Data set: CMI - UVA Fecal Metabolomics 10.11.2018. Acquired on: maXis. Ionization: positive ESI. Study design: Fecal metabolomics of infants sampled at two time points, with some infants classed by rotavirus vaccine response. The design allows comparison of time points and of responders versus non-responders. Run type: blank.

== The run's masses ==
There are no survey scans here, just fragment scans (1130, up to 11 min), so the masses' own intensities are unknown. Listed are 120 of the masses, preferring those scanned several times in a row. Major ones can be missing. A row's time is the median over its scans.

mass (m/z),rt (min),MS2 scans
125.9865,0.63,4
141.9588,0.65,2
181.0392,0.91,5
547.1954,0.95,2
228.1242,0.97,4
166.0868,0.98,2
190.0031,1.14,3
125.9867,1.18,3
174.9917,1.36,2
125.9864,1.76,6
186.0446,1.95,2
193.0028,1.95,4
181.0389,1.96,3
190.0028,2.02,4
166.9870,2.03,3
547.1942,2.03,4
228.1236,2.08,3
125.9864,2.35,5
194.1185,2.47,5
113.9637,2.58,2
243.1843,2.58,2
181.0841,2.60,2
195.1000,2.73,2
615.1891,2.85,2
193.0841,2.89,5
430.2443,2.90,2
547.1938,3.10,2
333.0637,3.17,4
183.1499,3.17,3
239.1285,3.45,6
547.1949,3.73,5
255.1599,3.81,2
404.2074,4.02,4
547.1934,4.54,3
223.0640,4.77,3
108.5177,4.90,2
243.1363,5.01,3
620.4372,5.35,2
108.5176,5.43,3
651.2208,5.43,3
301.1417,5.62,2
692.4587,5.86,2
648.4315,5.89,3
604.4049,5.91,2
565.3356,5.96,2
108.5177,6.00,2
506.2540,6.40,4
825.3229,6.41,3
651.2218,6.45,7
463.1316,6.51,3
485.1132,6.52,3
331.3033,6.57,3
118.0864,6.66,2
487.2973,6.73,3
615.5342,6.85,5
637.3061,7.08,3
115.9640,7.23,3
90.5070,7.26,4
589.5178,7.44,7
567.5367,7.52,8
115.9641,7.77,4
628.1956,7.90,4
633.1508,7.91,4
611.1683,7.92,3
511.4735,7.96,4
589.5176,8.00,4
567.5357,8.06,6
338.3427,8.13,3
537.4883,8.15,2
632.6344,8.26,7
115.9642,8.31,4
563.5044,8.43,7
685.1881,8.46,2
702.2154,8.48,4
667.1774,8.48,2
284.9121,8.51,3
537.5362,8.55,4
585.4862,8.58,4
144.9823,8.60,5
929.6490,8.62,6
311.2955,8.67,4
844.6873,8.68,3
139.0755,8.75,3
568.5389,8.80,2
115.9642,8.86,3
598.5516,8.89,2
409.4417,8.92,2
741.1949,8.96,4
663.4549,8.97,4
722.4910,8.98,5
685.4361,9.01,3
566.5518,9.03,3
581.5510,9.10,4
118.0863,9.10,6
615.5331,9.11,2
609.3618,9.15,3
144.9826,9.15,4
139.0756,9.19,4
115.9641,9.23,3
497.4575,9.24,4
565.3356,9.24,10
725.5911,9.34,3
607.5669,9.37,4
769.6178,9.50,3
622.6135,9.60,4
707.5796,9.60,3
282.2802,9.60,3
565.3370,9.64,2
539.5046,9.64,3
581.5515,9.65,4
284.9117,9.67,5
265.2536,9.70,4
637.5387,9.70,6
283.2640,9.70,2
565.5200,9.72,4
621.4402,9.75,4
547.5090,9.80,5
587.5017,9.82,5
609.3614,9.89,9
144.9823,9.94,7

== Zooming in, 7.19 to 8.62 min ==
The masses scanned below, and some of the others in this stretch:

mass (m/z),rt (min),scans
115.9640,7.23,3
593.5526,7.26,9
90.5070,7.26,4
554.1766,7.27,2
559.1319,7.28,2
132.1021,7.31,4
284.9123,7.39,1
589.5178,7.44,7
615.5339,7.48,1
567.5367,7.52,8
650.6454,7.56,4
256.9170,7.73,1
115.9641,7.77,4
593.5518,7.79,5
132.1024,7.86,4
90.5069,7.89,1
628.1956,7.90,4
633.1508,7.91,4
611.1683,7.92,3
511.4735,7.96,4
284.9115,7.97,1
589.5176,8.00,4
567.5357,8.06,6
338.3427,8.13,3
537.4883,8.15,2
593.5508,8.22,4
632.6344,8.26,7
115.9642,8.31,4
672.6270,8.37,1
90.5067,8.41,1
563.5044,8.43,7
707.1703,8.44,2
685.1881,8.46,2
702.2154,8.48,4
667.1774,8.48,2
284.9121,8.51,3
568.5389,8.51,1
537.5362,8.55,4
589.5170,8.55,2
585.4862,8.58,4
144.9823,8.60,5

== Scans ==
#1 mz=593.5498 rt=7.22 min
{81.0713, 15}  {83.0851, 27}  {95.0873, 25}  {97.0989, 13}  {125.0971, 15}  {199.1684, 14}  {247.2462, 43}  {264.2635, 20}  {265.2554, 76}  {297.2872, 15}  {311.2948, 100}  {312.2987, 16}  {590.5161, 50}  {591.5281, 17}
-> Ion formula probably C38H73O4+. Some main peaks are unassigned, so the spectrum may be mixed.

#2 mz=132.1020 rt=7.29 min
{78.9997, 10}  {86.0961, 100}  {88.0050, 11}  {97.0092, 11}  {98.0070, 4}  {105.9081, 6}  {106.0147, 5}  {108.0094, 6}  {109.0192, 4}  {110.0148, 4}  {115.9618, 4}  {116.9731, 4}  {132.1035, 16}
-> C6H14NO2+; most likely C6H13NO2 as [M+H]+. No structure assigned. Likely class: Carboxylic acids and derivatives.
Ranked candidates for C6H13NO2 [M+H]+:
- Leucine, CC(C)CC(N)C(=O)O 13%
- Isoleucine, CCC(C)C(N)C(=O)O 6%
- Norleucine, CCCCC(N)C(=O)O 4%
- not listed 77%
Peak formulas, by exact mass:
- m/z 132.1035 precursor
- m/z 86.0961 C5H12N+ (CH2O2 lost)

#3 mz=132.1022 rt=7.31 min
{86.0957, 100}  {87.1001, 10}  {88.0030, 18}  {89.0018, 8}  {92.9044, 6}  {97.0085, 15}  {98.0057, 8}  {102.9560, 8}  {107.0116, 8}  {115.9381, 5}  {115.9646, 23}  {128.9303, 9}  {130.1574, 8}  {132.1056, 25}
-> C6H14NO2+; most likely C6H13NO2 as [M+H]+. No structure assigned. Likely class: Carboxylic acids and derivatives.
Ranked candidates for C6H13NO2 [M+H]+:
- Leucine, CC(C)CC(N)C(=O)O 13%
- Isoleucine, CCC(C)C(N)C(=O)O 6%
- Norleucine, CCCCC(N)C(=O)O 4%
- not listed 77%
Peak formulas, by exact mass:
- m/z 86.0957 C5H12N+ (CH2O2 lost)

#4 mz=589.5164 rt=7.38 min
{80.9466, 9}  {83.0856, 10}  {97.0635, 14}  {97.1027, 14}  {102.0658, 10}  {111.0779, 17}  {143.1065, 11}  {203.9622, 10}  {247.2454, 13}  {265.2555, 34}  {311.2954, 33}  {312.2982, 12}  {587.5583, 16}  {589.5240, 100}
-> By mass alone: 102.0658 C3H8N3O+, 83.0856 C6H11+.

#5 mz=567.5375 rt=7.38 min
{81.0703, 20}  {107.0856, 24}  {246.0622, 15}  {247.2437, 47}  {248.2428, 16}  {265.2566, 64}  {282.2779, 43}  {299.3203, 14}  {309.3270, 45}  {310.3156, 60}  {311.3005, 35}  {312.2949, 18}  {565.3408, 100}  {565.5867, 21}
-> Ion formula probably C36H71O4+. This scan alone may not settle the call. Some main peaks are unassigned, so the spectrum may be mixed.

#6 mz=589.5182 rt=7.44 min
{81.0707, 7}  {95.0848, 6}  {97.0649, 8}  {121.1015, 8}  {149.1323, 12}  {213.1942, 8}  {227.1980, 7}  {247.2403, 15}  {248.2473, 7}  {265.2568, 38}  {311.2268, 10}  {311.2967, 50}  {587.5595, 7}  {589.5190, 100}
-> C36H70NaO4+; most likely C36H70O4 as [M+Na]+. No structure assigned. Another ion of the same compound would help confirm this.
Peak formulas, by exact mass:
- m/z 589.5190 precursor
- m/z 311.2967 C20H39O2+
- m/z 149.1323 C11H17+
- m/z 121.1015 C9H13+
- m/z 97.0649 C6H9O+
- m/z 95.0848 C7H11+
- m/z 81.0707 C6H9+

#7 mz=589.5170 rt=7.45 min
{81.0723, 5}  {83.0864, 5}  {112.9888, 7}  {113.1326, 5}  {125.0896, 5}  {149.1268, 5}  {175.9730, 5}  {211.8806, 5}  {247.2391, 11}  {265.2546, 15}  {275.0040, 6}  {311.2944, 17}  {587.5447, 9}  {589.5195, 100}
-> Ion formula probably C36H70NaO4+. Another ion of the same compound would help confirm this.

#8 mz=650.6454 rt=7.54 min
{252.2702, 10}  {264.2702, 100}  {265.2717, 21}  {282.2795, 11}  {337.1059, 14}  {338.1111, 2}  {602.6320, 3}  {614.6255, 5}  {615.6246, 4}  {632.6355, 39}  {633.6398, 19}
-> Fragments are those of a ceramide. Mass fits Cer 18:1;O2/24:0, C42H83NO3, as [M+H]+.
Peak formulas, by exact mass:
- m/z 632.6355 C42H82NO2+ (H2O lost)
- m/z 614.6255 C42H80NO+ (2 H2O lost)
- m/z 282.2795 C18H36NO+
- m/z 264.2702 C18H34N+
- m/z 252.2702 C17H34N+

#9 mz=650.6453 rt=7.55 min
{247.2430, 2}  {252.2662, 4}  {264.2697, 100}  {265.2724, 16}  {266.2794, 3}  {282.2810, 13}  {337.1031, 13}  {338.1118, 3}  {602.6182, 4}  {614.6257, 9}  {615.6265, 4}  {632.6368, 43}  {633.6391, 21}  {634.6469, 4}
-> The fragments point to ceramide: Cer 18:1;O2/24:0, C42H83NO3, [M+H]+.
Peak formulas, by exact mass:
- m/z 632.6368 C42H82NO2+ (H2O lost)
- m/z 614.6257 C42H80NO+ (2 H2O lost)
- m/z 282.2810 C18H36NO+
- m/z 264.2697 C18H34N+

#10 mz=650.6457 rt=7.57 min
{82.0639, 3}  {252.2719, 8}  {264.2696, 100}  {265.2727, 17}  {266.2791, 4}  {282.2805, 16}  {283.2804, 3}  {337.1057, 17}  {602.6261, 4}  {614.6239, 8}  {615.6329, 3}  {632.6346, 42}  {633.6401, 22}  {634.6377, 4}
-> The fragments point to ceramide: Cer 18:1;O2/24:0, C42H83NO3, [M+H]+.
Peak formulas, by exact mass:
- m/z 632.6346 C42H82NO2+ (H2O lost)
- m/z 614.6239 C42H80NO+ (2 H2O lost)
- m/z 602.6261 C41H80NO+ (CH4O2 lost)
- m/z 282.2805 C18H36NO+
- m/z 264.2696 C18H34N+

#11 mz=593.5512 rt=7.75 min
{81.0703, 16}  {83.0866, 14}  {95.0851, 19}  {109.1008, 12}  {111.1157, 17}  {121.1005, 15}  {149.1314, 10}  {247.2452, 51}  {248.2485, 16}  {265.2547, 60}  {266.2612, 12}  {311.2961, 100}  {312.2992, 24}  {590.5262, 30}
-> The ion is C38H73O4+.
Peak formulas, by exact mass:
- m/z 311.2961 C20H39O2+
- m/z 265.2547 C18H33O+
- m/z 121.1005 C9H13+
- m/z 111.1157 C8H15+
- m/z 109.1008 C8H13+
- m/z 95.0851 C7H11+
- m/z 83.0866 C6H11+
- m/z 81.0703 C6H9+

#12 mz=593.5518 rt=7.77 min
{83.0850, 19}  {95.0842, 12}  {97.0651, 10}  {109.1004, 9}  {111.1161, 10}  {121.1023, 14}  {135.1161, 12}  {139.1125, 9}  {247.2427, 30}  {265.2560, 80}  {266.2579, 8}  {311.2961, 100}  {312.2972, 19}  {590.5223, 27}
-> The ion is C38H73O4+.
Peak formulas, by exact mass:
- m/z 311.2961 C20H39O2+
- m/z 247.2427 C18H31+
- m/z 139.1125 C9H15O+
- m/z 135.1161 C10H15+
- m/z 121.1023 C9H13+
- m/z 111.1161 C8H15+
- m/z 109.1004 C8H13+
- m/z 97.0651 C6H9O+
- m/z 83.0850 C6H11+

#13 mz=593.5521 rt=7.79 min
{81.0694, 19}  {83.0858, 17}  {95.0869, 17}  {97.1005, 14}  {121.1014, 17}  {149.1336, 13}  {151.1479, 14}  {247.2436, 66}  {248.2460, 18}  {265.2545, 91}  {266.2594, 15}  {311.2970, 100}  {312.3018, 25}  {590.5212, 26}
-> The ion is C38H73O4+. Likely class: Fatty Acyls.
Peak formulas, by exact mass:
- m/z 311.2970 C20H39O2+
- m/z 265.2545 C18H33O+
- m/z 247.2436 C18H31+
- m/z 151.1479 C11H19+
- m/z 149.1336 C11H17+
- m/z 121.1014 C9H13+
- m/z 97.1005 C7H13+
- m/z 95.0869 C7H11+
- m/z 83.0858 C6H11+
- m/z 81.0694 C6H9+

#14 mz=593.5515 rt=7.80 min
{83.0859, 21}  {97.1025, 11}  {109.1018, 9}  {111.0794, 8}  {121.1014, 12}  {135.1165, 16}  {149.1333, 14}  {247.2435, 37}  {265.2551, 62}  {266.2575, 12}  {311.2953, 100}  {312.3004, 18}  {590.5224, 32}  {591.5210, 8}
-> The ion is C38H73O4+. Likely class: Fatty Acyls.
Peak formulas, by exact mass:
- m/z 311.2953 C20H39O2+
- m/z 247.2435 C18H31+
- m/z 149.1333 C11H17+
- m/z 135.1165 C10H15+
- m/z 121.1014 C9H13+
- m/z 111.0794 C7H11O+
- m/z 109.1018 C8H13+
- m/z 97.1025 C7H13+
- m/z 83.0859 C6H11+

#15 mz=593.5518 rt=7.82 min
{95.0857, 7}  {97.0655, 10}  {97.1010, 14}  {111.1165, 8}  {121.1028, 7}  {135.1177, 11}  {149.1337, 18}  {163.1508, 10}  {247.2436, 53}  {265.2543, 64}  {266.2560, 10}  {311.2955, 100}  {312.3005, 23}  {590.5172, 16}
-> The ion is C38H73O4+. Likely class: Fatty Acyls.
Peak formulas, by exact mass:
- m/z 311.2955 C20H39O2+
- m/z 265.2543 C18H33O+
- m/z 247.2436 C18H31+
- m/z 149.1337 C11H17+
- m/z 135.1177 C10H15+
- m/z 111.1165 C8H15+
- m/z 97.1010 C7H13+
- m/z 97.0655 C6H9O+
- m/z 95.0857 C7H11+

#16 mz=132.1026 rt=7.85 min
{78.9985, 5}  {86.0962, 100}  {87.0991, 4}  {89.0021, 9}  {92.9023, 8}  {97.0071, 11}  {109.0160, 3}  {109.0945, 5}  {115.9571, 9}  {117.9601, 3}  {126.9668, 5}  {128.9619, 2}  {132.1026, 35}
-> C6H14NO2+; most likely C6H13NO2 as [M+H]+. No structure assigned. Likely class: Carboxylic acids and derivatives.
Ranked candidates for C6H13NO2 [M+H]+:
- Leucine, CC(C)CC(N)C(=O)O 50%
- Isoleucine, CCC(C)C(N)C(=O)O 7%
- not listed 43%
Peak formulas, by exact mass:
- m/z 132.1026 precursor
- m/z 86.0962 C5H12N+ (CH2O2 lost)

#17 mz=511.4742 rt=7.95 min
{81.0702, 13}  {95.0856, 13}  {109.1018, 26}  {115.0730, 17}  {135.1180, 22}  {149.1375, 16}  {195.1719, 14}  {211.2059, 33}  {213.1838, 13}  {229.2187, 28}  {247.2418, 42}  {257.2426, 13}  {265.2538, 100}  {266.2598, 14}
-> The ion is C32H63O4+.
Peak formulas, by exact mass:
- m/z 265.2538 C18H33O+
- m/z 247.2418 C18H31+
- m/z 213.1838 C13H25O2+
- m/z 211.2059 C14H27O+
- m/z 135.1180 C10H15+
- m/z 109.1018 C8H13+
- m/z 95.0856 C7H11+
- m/z 81.0702 C6H9+

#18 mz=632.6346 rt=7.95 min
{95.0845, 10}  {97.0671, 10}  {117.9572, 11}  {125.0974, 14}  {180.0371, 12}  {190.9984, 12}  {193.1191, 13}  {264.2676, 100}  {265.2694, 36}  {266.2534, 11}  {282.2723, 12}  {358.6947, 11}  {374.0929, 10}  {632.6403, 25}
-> Level 3: Cer 18:1;O2/24:0 | C42H83NO3 | [M+H-H2O]+. Double-bond positions are not determined.
Peak formulas, by exact mass:
- m/z 632.6403 precursor
- m/z 264.2676 C18H34N+
- m/z 125.0974 C8H13O+
- m/z 95.0845 C7H11+

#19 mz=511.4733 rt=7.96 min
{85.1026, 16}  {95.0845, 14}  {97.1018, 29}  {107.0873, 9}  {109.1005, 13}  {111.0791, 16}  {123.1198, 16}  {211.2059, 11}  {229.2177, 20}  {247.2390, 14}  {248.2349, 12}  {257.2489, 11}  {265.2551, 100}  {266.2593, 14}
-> The ion is C32H63O4+. Likely class: Fatty Acyls.
Peak formulas, by exact mass:
- m/z 265.2551 C18H33O+
- m/z 257.2489 C16H33O2+
- m/z 229.2177 C14H29O2+
- m/z 211.2059 C14H27O+
- m/z 109.1005 C8H13+
- m/z 97.1018 C7H13+
- m/z 95.0845 C7H11+
- m/z 85.1026 C6H13+

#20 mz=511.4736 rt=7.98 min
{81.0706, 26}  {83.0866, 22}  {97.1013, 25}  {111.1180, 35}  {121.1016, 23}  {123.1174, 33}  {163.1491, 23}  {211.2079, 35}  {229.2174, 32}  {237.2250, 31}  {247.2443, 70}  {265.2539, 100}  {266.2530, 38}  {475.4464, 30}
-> The ion is C32H63O4+. Likely class: Fatty Acyls.
Peak formulas, by exact mass:
- m/z 265.2539 C18H33O+
- m/z 247.2443 C18H31+
- m/z 229.2174 C14H29O2+
- m/z 163.1491 C12H19+
- m/z 123.1174 C9H15+
- m/z 121.1016 C9H13+
- m/z 111.1180 C8H15+
- m/z 97.1013 C7H13+
- m/z 83.0866 C6H11+
- m/z 81.0706 C6H9+

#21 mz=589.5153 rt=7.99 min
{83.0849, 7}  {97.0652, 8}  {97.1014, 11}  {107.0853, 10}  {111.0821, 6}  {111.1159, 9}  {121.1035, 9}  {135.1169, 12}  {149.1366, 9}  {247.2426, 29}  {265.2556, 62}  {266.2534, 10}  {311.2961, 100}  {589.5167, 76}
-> C36H70NaO4+; most likely C36H70O4 as [M+Na]+. No structure assigned.
Peak formulas, by exact mass:
- m/z 589.5167 precursor
- m/z 311.2961 C20H39O2+
- m/z 247.2426 C18H31+
- m/z 135.1169 C10H15+
- m/z 111.1159 C8H15+
- m/z 107.0853 C8H11+
- m/z 97.1014 C7H13+
- m/z 97.0652 C6H9O+
- m/z 83.0849 C6H11+

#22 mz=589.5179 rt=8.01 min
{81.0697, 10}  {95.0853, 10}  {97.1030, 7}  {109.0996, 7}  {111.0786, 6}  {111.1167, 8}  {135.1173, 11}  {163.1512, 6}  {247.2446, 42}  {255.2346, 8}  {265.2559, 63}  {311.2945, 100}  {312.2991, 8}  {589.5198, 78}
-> C36H70NaO4+; most likely C36H70O4 as [M+Na]+. No structure assigned. Another ion of the same compound would help confirm this.
Peak formulas, by exact mass:
- m/z 589.5198 precursor
- m/z 311.2945 C20H39O2+
- m/z 135.1173 C10H15+
- m/z 111.1167 C8H15+
- m/z 111.0786 C5H12NaO+
- m/z 95.0853 C7H11+
- m/z 81.0697 C6H9+

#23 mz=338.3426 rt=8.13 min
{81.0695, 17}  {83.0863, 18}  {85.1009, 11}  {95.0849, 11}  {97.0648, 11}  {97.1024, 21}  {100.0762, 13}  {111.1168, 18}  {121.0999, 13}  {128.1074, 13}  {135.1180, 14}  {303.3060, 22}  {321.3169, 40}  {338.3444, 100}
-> The ion is C22H44NO+. Likely class: Fatty Acyls. May be an in-source fragment.
Peak formulas, by exact mass:
- m/z 338.3444 precursor
- m/z 321.3169 C22H41O+ (NH3 lost)
- m/z 303.3060 C22H39+ (H2O + NH3 lost)
- m/z 135.1180 C10H15+
- m/z 128.1074 C7H14NO+
- m/z 111.1168 C8H15+
- m/z 100.0762 C5H10NO+
- m/z 97.1024 C7H13+
- m/z 97.0648 C6H9O+
- m/z 95.0849 C7H11+
- m/z 85.1009 C6H13+
- m/z 83.0863 C6H11+
- m/z 81.0695 C6H9+

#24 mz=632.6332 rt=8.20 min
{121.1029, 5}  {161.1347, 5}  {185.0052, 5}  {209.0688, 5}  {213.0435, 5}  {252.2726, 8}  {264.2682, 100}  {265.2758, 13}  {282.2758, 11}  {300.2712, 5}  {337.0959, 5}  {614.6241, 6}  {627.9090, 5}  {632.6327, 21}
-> [M+H-H2O]+ of Cer 18:1;O2/24:0, C42H83NO3 (rule-based lipid annotation).
Peak formulas, by exact mass:
- m/z 632.6327 precursor
- m/z 614.6241 C42H80NO+ (H2O lost)
- m/z 300.2712 C21H34N+
- m/z 264.2682 C18H34N+

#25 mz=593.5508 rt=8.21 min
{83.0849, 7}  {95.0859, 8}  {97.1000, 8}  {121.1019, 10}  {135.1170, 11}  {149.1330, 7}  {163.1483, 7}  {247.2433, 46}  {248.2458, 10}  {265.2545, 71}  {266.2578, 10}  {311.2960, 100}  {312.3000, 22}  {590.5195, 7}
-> The ion is C38H73O4+. Likely class: Fatty Acyls.
Peak formulas, by exact mass:
- m/z 311.2960 C20H39O2+
- m/z 265.2545 C18H33O+
- m/z 247.2433 C18H31+
- m/z 163.1483 C12H19+
- m/z 149.1330 C11H17+
- m/z 135.1170 C10H15+
- m/z 121.1019 C9H13+
- m/z 95.0859 C7H11+
- m/z 83.0849 C6H11+

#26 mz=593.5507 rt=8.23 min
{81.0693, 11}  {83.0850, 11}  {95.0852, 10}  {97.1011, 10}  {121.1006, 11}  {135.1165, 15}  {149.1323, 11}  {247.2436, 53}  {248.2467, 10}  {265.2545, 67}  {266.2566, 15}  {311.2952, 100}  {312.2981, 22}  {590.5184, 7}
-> The ion is C38H73O4+. Likely class: Fatty Acyls.
Peak formulas, by exact mass:
- m/z 311.2952 C20H39O2+
- m/z 265.2545 C18H33O+
- m/z 247.2436 C18H31+
- m/z 149.1323 C11H17+
- m/z 135.1165 C10H15+
- m/z 121.1006 C9H13+
- m/z 97.1011 C7H13+
- m/z 95.0852 C7H11+
- m/z 83.0850 C6H11+
- m/z 81.0693 C6H9+

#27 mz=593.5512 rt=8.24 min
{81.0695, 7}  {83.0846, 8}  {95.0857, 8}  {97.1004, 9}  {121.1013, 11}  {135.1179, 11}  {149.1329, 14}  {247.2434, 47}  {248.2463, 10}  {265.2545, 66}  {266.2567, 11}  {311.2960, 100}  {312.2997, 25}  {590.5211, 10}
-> The ion is C38H73O4+. Likely class: Fatty Acyls.
Peak formulas, by exact mass:
- m/z 311.2960 C20H39O2+
- m/z 265.2545 C18H33O+
- m/z 247.2434 C18H31+
- m/z 149.1329 C11H17+
- m/z 135.1179 C10H15+
- m/z 121.1013 C9H13+
- m/z 97.1004 C7H13+
- m/z 95.0857 C7H11+
- m/z 83.0846 C6H11+
- m/z 81.0695 C6H9+

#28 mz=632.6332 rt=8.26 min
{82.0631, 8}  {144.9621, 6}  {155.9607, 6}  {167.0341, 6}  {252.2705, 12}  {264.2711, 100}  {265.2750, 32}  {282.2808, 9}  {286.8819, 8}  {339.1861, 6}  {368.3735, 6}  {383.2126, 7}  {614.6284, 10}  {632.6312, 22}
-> [M+H-H2O]+ of Cer 18:1;O2/24:0, C42H83NO3 (rule-based lipid annotation).
Peak formulas, by exact mass:
- m/z 632.6312 precursor
- m/z 614.6284 C42H80NO+ (H2O lost)
- m/z 282.2808 C18H36NO+
- m/z 264.2711 C18H34N+
- m/z 252.2705 C17H34N+

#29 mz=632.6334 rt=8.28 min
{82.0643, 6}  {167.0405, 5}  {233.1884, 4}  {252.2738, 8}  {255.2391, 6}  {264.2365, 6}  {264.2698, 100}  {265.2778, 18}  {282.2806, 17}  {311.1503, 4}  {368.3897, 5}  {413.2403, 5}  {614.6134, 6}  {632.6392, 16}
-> The fragments point to ceramide: Cer 18:1;O2/24:0, C42H83NO3, [M+H-H2O]+.
Peak formulas, by exact mass:
- m/z 632.6392 precursor
- m/z 368.3897 C24H50NO+
- m/z 282.2806 C18H36NO+
- m/z 264.2698 C18H34N+
- m/z 82.0643 C5H8N+

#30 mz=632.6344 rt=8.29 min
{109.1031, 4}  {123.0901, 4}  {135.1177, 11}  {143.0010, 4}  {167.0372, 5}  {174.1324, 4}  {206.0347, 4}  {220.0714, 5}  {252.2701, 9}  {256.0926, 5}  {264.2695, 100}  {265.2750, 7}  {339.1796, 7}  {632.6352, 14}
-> Cer 18:1;O2/24:0, C42H83NO3, [M+H-H2O]+; ceramide by its class-specific fragments. Double-bond positions are not determined.
Peak formulas, by exact mass:
- m/z 632.6352 precursor
- m/z 264.2695 C18H34N+
- m/z 252.2701 C17H34N+
- m/z 135.1177 C10H15+

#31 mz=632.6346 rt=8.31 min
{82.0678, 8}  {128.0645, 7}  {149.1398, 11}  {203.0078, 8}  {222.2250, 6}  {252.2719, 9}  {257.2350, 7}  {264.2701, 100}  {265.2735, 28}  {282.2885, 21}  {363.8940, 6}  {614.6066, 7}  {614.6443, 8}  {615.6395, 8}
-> Level 3: Cer 18:1;O2/24:0 | C42H83NO3 | [M+H-H2O]+. Double-bond positions are not determined.
Peak formulas, by exact mass:
- m/z 264.2701 C18H34N+

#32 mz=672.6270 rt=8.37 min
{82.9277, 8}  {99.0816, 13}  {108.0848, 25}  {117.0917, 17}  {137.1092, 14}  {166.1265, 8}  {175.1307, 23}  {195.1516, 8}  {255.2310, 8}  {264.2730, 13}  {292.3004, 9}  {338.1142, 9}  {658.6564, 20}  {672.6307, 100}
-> The ion is C42H83NNaO3+. Another ion of the same compound would help confirm this.

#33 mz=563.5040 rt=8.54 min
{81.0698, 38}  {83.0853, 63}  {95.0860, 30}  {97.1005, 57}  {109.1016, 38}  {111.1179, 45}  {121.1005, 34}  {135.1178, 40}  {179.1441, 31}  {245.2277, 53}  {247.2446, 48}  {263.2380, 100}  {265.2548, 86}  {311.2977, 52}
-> The ion is C36H67O4+. Likely class: Fatty Acyls.
Peak formulas, by exact mass:
- m/z 265.2548 C18H33O+
- m/z 263.2380 C18H31O+
- m/z 245.2277 C18H29+
- m/z 179.1441 C12H19O+
- m/z 135.1178 C10H15+
- m/z 121.1005 C9H13+
- m/z 111.1179 C8H15+
- m/z 109.1016 C8H13+
- m/z 97.1005 C7H13+
- m/z 95.0860 C7H11+
- m/z 83.0853 C6H11+
- m/z 81.0698 C6H9+

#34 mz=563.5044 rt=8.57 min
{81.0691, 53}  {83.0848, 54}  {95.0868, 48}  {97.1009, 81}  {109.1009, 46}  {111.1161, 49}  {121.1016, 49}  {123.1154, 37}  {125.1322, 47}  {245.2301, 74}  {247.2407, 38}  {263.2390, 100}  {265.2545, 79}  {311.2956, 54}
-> The ion is C36H67O4+.
Peak formulas, by exact mass:
- m/z 311.2956 C20H39O2+
- m/z 265.2545 C18H33O+
- m/z 263.2390 C18H31O+
- m/z 247.2407 C18H31+
- m/z 125.1322 C9H17+
- m/z 121.1016 C9H13+
- m/z 111.1161 C8H15+
- m/z 109.1009 C8H13+
- m/z 97.1009 C7H13+
- m/z 95.0868 C7H11+
- m/z 83.0848 C6H11+
- m/z 81.0691 C6H9+

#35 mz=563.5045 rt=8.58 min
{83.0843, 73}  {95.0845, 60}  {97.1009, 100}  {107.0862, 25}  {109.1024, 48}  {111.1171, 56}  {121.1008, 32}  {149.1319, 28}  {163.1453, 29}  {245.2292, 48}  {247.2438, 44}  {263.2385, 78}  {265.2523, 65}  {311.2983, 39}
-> The ion is C36H67O4+. Likely class: Fatty Acyls.
Peak formulas, by exact mass:
- m/z 265.2523 C18H33O+
- m/z 263.2385 C18H31O+
- m/z 247.2438 C18H31+
- m/z 149.1319 C11H17+
- m/z 121.1008 C9H13+
- m/z 111.1171 C8H15+
- m/z 109.1024 C8H13+
- m/z 107.0862 C8H11+
- m/z 97.1009 C7H13+
- m/z 95.0845 C7H11+

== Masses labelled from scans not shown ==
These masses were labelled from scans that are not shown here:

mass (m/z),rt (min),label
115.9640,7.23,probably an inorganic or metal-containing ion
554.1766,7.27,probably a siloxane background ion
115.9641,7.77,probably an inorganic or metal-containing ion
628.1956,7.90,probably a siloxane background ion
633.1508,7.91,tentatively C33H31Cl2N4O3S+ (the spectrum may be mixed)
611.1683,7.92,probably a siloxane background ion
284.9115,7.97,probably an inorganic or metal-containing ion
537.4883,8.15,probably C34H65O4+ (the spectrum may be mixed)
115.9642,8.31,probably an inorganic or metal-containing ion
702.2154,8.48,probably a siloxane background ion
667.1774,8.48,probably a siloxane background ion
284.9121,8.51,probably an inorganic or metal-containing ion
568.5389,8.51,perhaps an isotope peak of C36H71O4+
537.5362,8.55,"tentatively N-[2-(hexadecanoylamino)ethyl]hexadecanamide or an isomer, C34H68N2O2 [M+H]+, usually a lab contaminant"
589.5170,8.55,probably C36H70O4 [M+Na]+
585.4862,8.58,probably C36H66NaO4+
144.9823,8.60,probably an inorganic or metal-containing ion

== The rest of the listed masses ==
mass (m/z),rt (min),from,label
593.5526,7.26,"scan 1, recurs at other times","tentatively C38H73O4+ (the spectrum may be mixed) (perhaps background, or a peak's tail)"
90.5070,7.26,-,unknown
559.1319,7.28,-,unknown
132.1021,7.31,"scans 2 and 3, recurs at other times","probably C6H13NO2 [M+H]+ (perhaps background, or a peak's tail)"
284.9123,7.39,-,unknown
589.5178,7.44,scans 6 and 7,probably C36H70O4 [M+Na]+
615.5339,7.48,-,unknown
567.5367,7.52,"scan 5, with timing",probably [M+H]+ of the molecule that gives 589.5178 (C36H70O4)
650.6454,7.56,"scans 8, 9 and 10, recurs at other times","Cer 18:1;O2/24:0, C42H83NO3 [M+H]+ (perhaps background, or a peak's tail)"
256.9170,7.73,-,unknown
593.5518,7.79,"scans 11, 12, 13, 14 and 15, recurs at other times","C38H73O4+ (perhaps background, or a peak's tail)"
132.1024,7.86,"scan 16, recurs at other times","probably C6H13NO2 [M+H]+ (perhaps background, or a peak's tail)"
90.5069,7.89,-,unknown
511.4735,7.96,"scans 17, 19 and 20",C32H63O4+
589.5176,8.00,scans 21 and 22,probably C36H70O4 [M+Na]+
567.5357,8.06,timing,probably [M+H]+ of the molecule that gives 589.5176 (C36H70O4)
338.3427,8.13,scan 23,C22H44NO+
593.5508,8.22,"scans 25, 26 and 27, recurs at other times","C38H73O4+ (perhaps background, or a peak's tail)"
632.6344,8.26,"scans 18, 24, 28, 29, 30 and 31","Cer 18:1;O2/24:0, C42H83NO3 [M+H-H2O]+"
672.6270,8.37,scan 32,probably C42H83NNaO3+
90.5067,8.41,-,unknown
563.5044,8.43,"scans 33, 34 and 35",C36H67O4+
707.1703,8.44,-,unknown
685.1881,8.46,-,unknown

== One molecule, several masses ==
- At 7.44 min, 2 masses probably come from one molecule, C36H70O4: 589.5178 [M+Na]+ and 567.5367 [M+H]+.
- At 8.00 min, 2 masses probably come from one molecule, C36H70O4: 589.5176 [M+Na]+ and 567.5357 [M+H]+.